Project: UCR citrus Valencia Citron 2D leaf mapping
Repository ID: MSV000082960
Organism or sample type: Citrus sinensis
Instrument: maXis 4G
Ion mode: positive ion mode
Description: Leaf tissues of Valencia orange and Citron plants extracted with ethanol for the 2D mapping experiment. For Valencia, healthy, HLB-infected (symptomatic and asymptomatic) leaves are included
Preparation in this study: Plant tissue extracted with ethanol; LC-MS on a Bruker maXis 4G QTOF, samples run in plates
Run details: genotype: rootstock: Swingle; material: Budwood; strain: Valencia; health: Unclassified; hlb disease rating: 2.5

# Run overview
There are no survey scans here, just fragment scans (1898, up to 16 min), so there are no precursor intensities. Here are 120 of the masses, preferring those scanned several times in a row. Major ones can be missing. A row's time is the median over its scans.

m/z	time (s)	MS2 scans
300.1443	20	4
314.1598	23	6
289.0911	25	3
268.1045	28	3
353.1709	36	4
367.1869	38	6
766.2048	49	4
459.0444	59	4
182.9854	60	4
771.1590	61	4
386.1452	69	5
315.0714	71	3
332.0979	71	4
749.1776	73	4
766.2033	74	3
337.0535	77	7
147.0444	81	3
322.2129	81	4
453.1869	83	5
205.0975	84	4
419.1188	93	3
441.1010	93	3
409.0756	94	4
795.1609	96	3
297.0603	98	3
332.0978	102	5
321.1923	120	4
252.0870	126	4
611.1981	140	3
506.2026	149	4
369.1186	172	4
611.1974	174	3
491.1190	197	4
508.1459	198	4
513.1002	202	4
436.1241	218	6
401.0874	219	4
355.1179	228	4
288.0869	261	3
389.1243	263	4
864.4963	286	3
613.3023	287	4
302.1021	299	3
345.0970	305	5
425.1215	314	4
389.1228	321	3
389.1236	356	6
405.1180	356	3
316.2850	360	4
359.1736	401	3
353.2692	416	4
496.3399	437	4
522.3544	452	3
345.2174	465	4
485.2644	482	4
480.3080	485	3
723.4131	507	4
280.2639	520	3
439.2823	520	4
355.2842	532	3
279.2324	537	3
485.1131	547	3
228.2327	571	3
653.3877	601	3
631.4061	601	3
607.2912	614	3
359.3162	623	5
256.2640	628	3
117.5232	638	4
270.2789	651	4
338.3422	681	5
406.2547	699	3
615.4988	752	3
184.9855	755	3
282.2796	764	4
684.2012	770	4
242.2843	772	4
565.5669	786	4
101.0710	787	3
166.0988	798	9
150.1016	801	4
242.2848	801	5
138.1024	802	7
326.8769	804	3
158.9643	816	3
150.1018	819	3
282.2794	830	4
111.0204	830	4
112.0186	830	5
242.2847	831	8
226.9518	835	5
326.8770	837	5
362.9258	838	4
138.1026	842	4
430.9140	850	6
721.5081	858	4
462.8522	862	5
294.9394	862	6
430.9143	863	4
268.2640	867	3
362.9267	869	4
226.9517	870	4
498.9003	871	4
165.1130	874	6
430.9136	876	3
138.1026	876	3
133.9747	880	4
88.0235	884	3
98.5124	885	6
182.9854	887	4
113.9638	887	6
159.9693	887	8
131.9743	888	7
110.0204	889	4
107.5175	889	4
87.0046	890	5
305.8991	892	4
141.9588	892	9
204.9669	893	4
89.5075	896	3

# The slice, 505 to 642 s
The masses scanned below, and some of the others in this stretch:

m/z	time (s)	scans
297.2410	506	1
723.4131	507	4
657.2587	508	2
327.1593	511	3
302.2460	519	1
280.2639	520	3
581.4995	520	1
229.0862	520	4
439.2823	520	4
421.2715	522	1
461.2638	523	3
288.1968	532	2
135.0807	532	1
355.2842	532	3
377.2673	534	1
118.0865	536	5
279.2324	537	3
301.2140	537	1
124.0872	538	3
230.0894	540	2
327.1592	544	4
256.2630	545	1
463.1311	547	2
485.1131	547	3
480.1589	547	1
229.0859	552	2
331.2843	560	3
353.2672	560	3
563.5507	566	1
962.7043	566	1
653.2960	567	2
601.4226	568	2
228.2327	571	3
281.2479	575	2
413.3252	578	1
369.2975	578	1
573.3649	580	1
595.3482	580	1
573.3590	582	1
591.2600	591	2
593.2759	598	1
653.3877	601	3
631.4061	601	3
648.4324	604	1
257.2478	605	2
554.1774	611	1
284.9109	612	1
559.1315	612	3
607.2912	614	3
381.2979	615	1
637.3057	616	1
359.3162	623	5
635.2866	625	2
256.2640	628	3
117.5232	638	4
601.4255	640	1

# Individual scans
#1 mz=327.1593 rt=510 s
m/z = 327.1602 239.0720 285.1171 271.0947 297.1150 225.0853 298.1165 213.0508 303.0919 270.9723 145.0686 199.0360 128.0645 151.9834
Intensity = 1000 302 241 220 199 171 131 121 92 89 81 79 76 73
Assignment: Tentative composition C20H23O4+.

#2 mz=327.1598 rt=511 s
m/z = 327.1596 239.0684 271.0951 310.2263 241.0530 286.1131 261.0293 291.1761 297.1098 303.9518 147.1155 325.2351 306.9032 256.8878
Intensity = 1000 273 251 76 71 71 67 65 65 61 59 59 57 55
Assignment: The ion is C20H23O4+.

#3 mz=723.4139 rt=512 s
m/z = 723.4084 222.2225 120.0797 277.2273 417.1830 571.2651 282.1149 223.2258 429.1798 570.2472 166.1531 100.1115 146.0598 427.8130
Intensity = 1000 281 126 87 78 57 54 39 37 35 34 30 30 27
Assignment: Low-mass fragments fit 100.1115 C6H14N+.

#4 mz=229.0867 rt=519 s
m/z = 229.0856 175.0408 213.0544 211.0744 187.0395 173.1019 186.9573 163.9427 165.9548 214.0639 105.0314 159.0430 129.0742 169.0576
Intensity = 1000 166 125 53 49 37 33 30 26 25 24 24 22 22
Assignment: The ion is C14H13O3+.

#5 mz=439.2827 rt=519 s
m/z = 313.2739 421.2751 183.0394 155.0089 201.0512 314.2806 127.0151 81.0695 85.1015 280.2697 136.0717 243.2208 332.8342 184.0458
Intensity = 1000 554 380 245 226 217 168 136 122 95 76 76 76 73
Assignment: Tentatively CCCCCCCCCCCCCCCC(=O)OCC(O)COP(=O)(O)OCC or a related isomer (C21H43O7P, [M+H]+). Confidence 0.55.
Peak formulas, by exact mass:
  81.0695 = C6H9+
  85.1015 = C6H13+
  127.0151 = C2H8O4P+
  201.0512 = C5H14O6P+
  313.2739 = C19H37O3+ (loss of C2H7O4P)
  421.2751 = C21H42O6P+ (loss of H2O)

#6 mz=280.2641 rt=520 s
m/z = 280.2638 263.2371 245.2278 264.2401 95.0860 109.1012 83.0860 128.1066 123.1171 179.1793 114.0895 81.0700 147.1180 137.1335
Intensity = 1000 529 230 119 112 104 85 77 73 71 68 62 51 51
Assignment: Likely the lipid FA 18:2 amide (C18H33NO, [M+H]+). Confidence 0.75.
Peak formulas, by exact mass:
  81.0700 = C6H9+ (loss of C12H25NO)
  83.0860 = C6H11+ (loss of C12H23NO)
  95.0860 = C7H11+ (loss of C11H23NO)
  109.1012 = C8H13+ (loss of C10H21NO)
  123.1171 = C9H15+ (loss of C9H19NO)
  128.1066 = C7H14NO+ (loss of C11H20)
  137.1335 = C10H17+ (loss of C8H17NO)
  147.1180 = C11H15+
  179.1793 = C13H23+ (loss of C5H11NO)
  245.2278 = C18H29+ (loss of H2O + NH3)
  263.2371 = C18H31O+ (loss of NH3)
  280.2638 = precursor

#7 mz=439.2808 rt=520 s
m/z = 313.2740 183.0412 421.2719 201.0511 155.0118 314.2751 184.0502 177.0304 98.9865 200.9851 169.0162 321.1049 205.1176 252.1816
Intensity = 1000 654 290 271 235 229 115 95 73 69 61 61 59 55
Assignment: Tentatively CCCCCCCCCCCCCCCC(=O)OCC(O)COP(=O)(O)OCC or a related isomer (C21H43O7P, [M+H]+). Confidence 0.57. Likely class: Glycerophospholipids.
Peak formulas, by exact mass:
  177.0304 = C6H10O4P+
  183.0412 = C5H12O5P+
  201.0511 = C5H14O6P+
  313.2740 = C19H37O3+ (loss of C2H7O4P)
  421.2719 = C21H42O6P+ (loss of H2O)

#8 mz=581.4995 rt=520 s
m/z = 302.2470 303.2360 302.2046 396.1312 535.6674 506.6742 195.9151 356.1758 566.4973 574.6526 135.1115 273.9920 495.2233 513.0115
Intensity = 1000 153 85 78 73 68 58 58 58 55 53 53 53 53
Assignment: Comes out with scan 6, and together they fit one molecule, C18H33NO, as [M+H]+ there and [2M+Na]+ here. Likely the lipid FA 18:2 amide (C18H33NO, [2M+Na]+). Another ion of the same compound would help confirm this. Confidence 0.73.
Peak formulas, by exact mass:
  135.1115 = C5H15N2O2+

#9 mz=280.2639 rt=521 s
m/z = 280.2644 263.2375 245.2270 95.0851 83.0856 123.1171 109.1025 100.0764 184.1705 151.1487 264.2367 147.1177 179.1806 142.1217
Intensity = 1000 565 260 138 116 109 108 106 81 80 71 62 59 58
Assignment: Likely the lipid FA 18:2 amide (C18H33NO, [M+H]+). Confidence 0.78.
Peak formulas, by exact mass:
  83.0856 = C6H11+ (loss of C12H23NO)
  95.0851 = C7H11+ (loss of C11H23NO)
  100.0764 = C5H10NO+ (loss of C13H24)
  109.1025 = C8H13+ (loss of C10H21NO)
  123.1171 = C9H15+ (loss of C9H19NO)
  142.1217 = C8H16NO+ (loss of C10H18)
  147.1177 = C11H15+
  151.1487 = C11H19+ (loss of C7H15NO)
  179.1806 = C13H23+ (loss of C5H11NO)
  184.1705 = C11H22NO+ (loss of C7H12)
  245.2270 = C18H29+ (loss of H2O + NH3)
  263.2375 = C18H31O+ (loss of NH3)
  280.2644 = precursor

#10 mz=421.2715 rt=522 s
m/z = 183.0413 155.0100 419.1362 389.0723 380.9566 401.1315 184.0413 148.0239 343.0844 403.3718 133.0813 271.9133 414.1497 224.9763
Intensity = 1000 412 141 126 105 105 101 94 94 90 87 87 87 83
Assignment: Appears at about the same time as scan 5, and together they fit one molecule, C21H43O7P, as [M+H]+ there and [M+H-H2O]+ here. That would make the ion C21H42O6P+.
Peak formulas, by exact mass:
  155.0100 = C3H8O5P+
  183.0413 = C5H12O5P+

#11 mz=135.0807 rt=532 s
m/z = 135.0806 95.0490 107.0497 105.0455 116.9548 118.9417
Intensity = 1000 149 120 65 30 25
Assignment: Ion C9H11O+, likely [M+H]+ of C9H10O; structure open. Confidence 0.92.
Peak formulas, by exact mass:
  95.0490 = C6H7O+ (loss of C3H4)
  107.0497 = C7H7O+ (loss of C2H4)
  135.0806 = precursor
Chance of each structure for C9H10O [M+H]+:
  6-but-3-ynyl-2H-pyran, C#CCCC1=CC=CCO1, p=0.28
  10-oxabicyclo[4.3.1]deca-1,3,5-triene, C1=CC=C2CCCC(=C1)O2, p=0.13
  2-ethoxy-3-methylcyclohexa-1,3-dien-5-yne, CCOc1cc#ccc1C, p=0.07
  Allyl phenyl ether, C=CCOc1ccccc1, p=0.05
  something else, p=0.47

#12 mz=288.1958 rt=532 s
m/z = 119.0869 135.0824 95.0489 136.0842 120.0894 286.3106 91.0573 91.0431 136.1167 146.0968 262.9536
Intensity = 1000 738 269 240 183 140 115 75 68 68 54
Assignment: Tentative composition C18H26NO2+. Much of the strong signal is not assigned to this ion.

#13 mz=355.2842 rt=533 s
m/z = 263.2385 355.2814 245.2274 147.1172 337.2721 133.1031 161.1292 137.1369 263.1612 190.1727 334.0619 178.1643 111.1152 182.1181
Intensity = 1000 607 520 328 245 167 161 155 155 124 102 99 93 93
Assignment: Likely the lipid MG 18:2 (C21H38O4, [M+H]+). Confidence 0.90.
Peak formulas, by exact mass:
  147.1172 = C11H15+
  245.2274 = C18H29+
  263.2385 = C18H31O+ (loss of C3H8O3)
  337.2721 = C21H37O3+ (loss of H2O)
  355.2814 = precursor

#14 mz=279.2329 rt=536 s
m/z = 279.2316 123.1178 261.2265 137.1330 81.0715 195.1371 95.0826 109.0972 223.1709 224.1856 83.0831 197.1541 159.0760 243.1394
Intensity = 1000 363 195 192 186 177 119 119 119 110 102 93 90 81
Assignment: The ion is C18H31O2+.

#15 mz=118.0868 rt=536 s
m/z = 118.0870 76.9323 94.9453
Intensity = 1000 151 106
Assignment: Tentative composition C5H12NO2+.

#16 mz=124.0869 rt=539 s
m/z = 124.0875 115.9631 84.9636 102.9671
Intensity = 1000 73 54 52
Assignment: Tentative composition C6H10N3+.

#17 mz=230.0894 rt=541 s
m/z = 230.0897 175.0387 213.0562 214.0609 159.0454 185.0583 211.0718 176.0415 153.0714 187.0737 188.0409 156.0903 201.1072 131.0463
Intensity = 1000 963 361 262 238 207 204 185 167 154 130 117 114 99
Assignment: Ion C14H13O3+, likely [M+H]+ of C14H12O3; structure open. What was isolated is the M+1 isotope of that ion. Confidence 0.91.

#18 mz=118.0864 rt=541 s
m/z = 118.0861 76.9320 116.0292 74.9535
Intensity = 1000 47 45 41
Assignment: Tentative composition C5H12NO2+.

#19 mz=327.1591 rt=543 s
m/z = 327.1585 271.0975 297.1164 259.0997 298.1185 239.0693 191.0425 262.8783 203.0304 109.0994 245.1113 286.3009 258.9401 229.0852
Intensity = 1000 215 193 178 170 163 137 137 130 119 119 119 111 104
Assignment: Ion C20H23O4+, likely [M+H]+ of C20H22O4; structure open.

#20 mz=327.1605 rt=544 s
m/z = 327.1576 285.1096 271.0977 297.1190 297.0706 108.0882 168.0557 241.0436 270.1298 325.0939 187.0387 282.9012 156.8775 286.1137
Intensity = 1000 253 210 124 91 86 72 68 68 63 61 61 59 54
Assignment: Tentative composition C20H23O4+.

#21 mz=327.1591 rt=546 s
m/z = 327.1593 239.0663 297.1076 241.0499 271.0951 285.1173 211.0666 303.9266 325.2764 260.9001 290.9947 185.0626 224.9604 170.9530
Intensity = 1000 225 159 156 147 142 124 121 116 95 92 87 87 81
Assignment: Tentative composition C20H23O4+. A better scan would help confirm this.

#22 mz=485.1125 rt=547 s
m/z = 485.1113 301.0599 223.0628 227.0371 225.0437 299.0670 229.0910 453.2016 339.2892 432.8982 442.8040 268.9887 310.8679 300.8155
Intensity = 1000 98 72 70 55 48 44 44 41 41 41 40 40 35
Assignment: Tentative composition C23H21F3N2NaO3S+. Another ion of the same compound would help confirm this. Confidence 0.79.

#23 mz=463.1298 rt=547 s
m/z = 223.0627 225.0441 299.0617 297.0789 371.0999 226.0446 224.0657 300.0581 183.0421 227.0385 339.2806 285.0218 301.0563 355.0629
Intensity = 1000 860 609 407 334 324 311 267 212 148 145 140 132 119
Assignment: Reads as siloxane background ion. Confidence 0.92.

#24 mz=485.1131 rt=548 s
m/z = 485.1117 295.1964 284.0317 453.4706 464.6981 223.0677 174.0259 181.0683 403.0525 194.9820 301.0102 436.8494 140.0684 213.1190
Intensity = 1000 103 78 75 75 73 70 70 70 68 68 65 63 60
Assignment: Tentative composition C23H21F3N2NaO3S+. Another ion of the same compound would help confirm this.

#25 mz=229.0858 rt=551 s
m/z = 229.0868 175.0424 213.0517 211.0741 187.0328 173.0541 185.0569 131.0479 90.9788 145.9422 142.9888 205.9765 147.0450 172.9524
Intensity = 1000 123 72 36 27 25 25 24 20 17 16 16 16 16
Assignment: Tentative composition C14H13O3+.

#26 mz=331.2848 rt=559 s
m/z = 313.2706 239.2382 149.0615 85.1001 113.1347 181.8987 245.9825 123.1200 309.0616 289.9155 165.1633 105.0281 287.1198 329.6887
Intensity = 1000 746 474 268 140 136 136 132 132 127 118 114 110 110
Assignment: Ion C19H39O4+, likely [M+H]+ of C19H38O4; structure open.

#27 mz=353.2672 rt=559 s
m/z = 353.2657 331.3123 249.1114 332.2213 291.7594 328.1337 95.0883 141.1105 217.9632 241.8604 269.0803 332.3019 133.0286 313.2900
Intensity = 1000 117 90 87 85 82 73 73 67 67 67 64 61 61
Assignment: Appears at about the same time as scan 26, and together they fit one molecule, C19H38O4, as [M+H]+ there and [M+Na]+ here. That would make the ion C19H38NaO4+.

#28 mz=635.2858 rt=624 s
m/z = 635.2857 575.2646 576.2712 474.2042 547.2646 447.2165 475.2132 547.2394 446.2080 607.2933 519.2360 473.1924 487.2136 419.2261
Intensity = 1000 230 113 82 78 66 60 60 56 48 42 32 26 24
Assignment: Ion C37H39N4O6+, likely [M+H]+ of C37H38N4O6; structure open. Confidence 0.91.
Peak formulas, by exact mass:
  575.2646 = C35H35N4O4+ (loss of C2H4O2)
  607.2933 = C36H39N4O5+ (loss of CO)
  635.2857 = precursor

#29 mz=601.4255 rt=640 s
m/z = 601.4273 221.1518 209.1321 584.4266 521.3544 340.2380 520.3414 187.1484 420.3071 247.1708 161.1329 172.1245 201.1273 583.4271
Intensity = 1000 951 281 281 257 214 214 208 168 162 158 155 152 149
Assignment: Tentative composition C40H57O4+. Confidence 0.58.
Peak formulas, by exact mass:
  161.1329 = C12H17+
  187.1484 = C14H19+
  201.1273 = C14H17O+
  209.1321 = C16H17+
  221.1518 = C14H21O2+
  247.1708 = C16H23O2+
  601.4273 = precursor

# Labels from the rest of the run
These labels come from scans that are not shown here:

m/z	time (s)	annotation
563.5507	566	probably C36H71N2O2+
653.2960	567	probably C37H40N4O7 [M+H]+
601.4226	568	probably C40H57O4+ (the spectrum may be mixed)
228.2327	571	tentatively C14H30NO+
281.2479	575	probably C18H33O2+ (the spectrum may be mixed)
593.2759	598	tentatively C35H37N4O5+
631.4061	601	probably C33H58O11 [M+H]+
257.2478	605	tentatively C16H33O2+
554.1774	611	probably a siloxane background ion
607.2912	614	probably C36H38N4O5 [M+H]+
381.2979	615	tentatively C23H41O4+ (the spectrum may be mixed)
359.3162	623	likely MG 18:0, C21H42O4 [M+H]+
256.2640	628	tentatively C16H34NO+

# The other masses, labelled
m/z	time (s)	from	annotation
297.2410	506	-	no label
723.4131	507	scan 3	no label
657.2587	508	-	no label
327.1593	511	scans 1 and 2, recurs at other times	tentatively C20H23O4+ (perhaps background, or a peak's tail)
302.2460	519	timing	probably [M+Na]+ of the molecule that gives 280.2639 (likely FA 18:2 amide)
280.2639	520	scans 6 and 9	likely FA 18:2 amide, C18H33NO [M+H]+
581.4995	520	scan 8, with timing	probably [2M+Na]+ of the molecule that gives 280.2639 (likely FA 18:2 amide)
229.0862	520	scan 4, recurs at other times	probably C14H13O3+ (perhaps background, or a peak's tail)
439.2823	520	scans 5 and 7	tentatively CCCCCCCCCCCCCCCC(=O)OCC(O)COP(=O)(O)OCC or an isomer, C21H43O7P [M+H]+
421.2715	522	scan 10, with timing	probably [M+H-H2O]+ of the molecule that gives 439.2823 (tentatively CCCCCCCCCCCCCCCC(=O)OCC(O)COP(=O)(O)OCC or an isomer)
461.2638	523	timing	probably [M+Na]+ of the molecule that gives 439.2823 (tentatively CCCCCCCCCCCCCCCC(=O)OCC(O)COP(=O)(O)OCC or an isomer)
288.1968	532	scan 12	tentatively C18H26NO2+ (the spectrum may be mixed)
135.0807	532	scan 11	probably C9H10O [M+H]+
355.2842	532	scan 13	likely MG 18:2, C21H38O4 [M+H]+
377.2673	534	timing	probably [M+Na]+ of the molecule that gives 355.2842 (likely MG 18:2)
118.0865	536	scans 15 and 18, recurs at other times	tentatively C5H12NO2+ (perhaps background, or a peak's tail)
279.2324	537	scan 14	probably C18H31O2+
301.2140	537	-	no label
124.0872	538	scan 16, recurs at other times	tentatively C6H10N3+ (perhaps background, or a peak's tail)
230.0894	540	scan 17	perhaps an isotope peak of C14H13O3+
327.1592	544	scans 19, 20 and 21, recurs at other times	probably C20H22O4 [M+H]+ (perhaps background, or a peak's tail)
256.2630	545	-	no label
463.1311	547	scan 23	probably a siloxane background ion
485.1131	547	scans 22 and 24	tentatively C23H21F3N2NaO3S+
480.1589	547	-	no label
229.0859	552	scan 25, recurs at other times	tentatively C14H13O3+ (perhaps background, or a peak's tail)
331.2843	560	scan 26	probably C19H38O4 [M+H]+
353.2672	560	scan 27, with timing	probably [M+Na]+ of the molecule that gives 331.2843 (C19H38O4)
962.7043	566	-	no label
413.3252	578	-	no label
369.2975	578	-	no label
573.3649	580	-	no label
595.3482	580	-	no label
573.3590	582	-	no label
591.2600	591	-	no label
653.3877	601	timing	probably [M+Na]+ of the molecule that gives 631.4061 (C33H58O11)
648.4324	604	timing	probably [M+NH4]+ of the molecule that gives 631.4061 (C33H58O11)
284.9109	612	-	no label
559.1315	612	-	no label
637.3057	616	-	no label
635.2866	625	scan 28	probably C37H38N4O6 [M+H]+
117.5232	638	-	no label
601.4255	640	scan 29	tentatively C40H57O4+

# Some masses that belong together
- At 520 s, 3 masses probably come from one molecule, likely FA 18:2 amide (C18H33NO): 280.2639 [M+H]+, 302.2460 [M+Na]+ and 581.4995 [2M+Na]+.
- At 520 s, 3 masses probably come from one molecule, tentatively CCCCCCCCCCCCCCCC(=O)OCC(O)COP(=O)(O)OCC or an isomer (C21H43O7P): 439.2823 [M+H]+, 461.2638 [M+Na]+ and 421.2715 [M+H-H2O]+.
- At 532 s, 2 masses probably come from one molecule, likely MG 18:2 (C21H38O4): 355.2842 [M+H]+ and 377.2673 [M+Na]+.
- At 560 s, 2 masses probably come from one molecule, C19H38O4: 331.2843 [M+H]+ and 353.2672 [M+Na]+.
- At 601 s, 3 masses probably come from one molecule, C33H58O11: 631.4061 [M+H]+, 653.3877 [M+Na]+ and 648.4324 [M+NH4]+.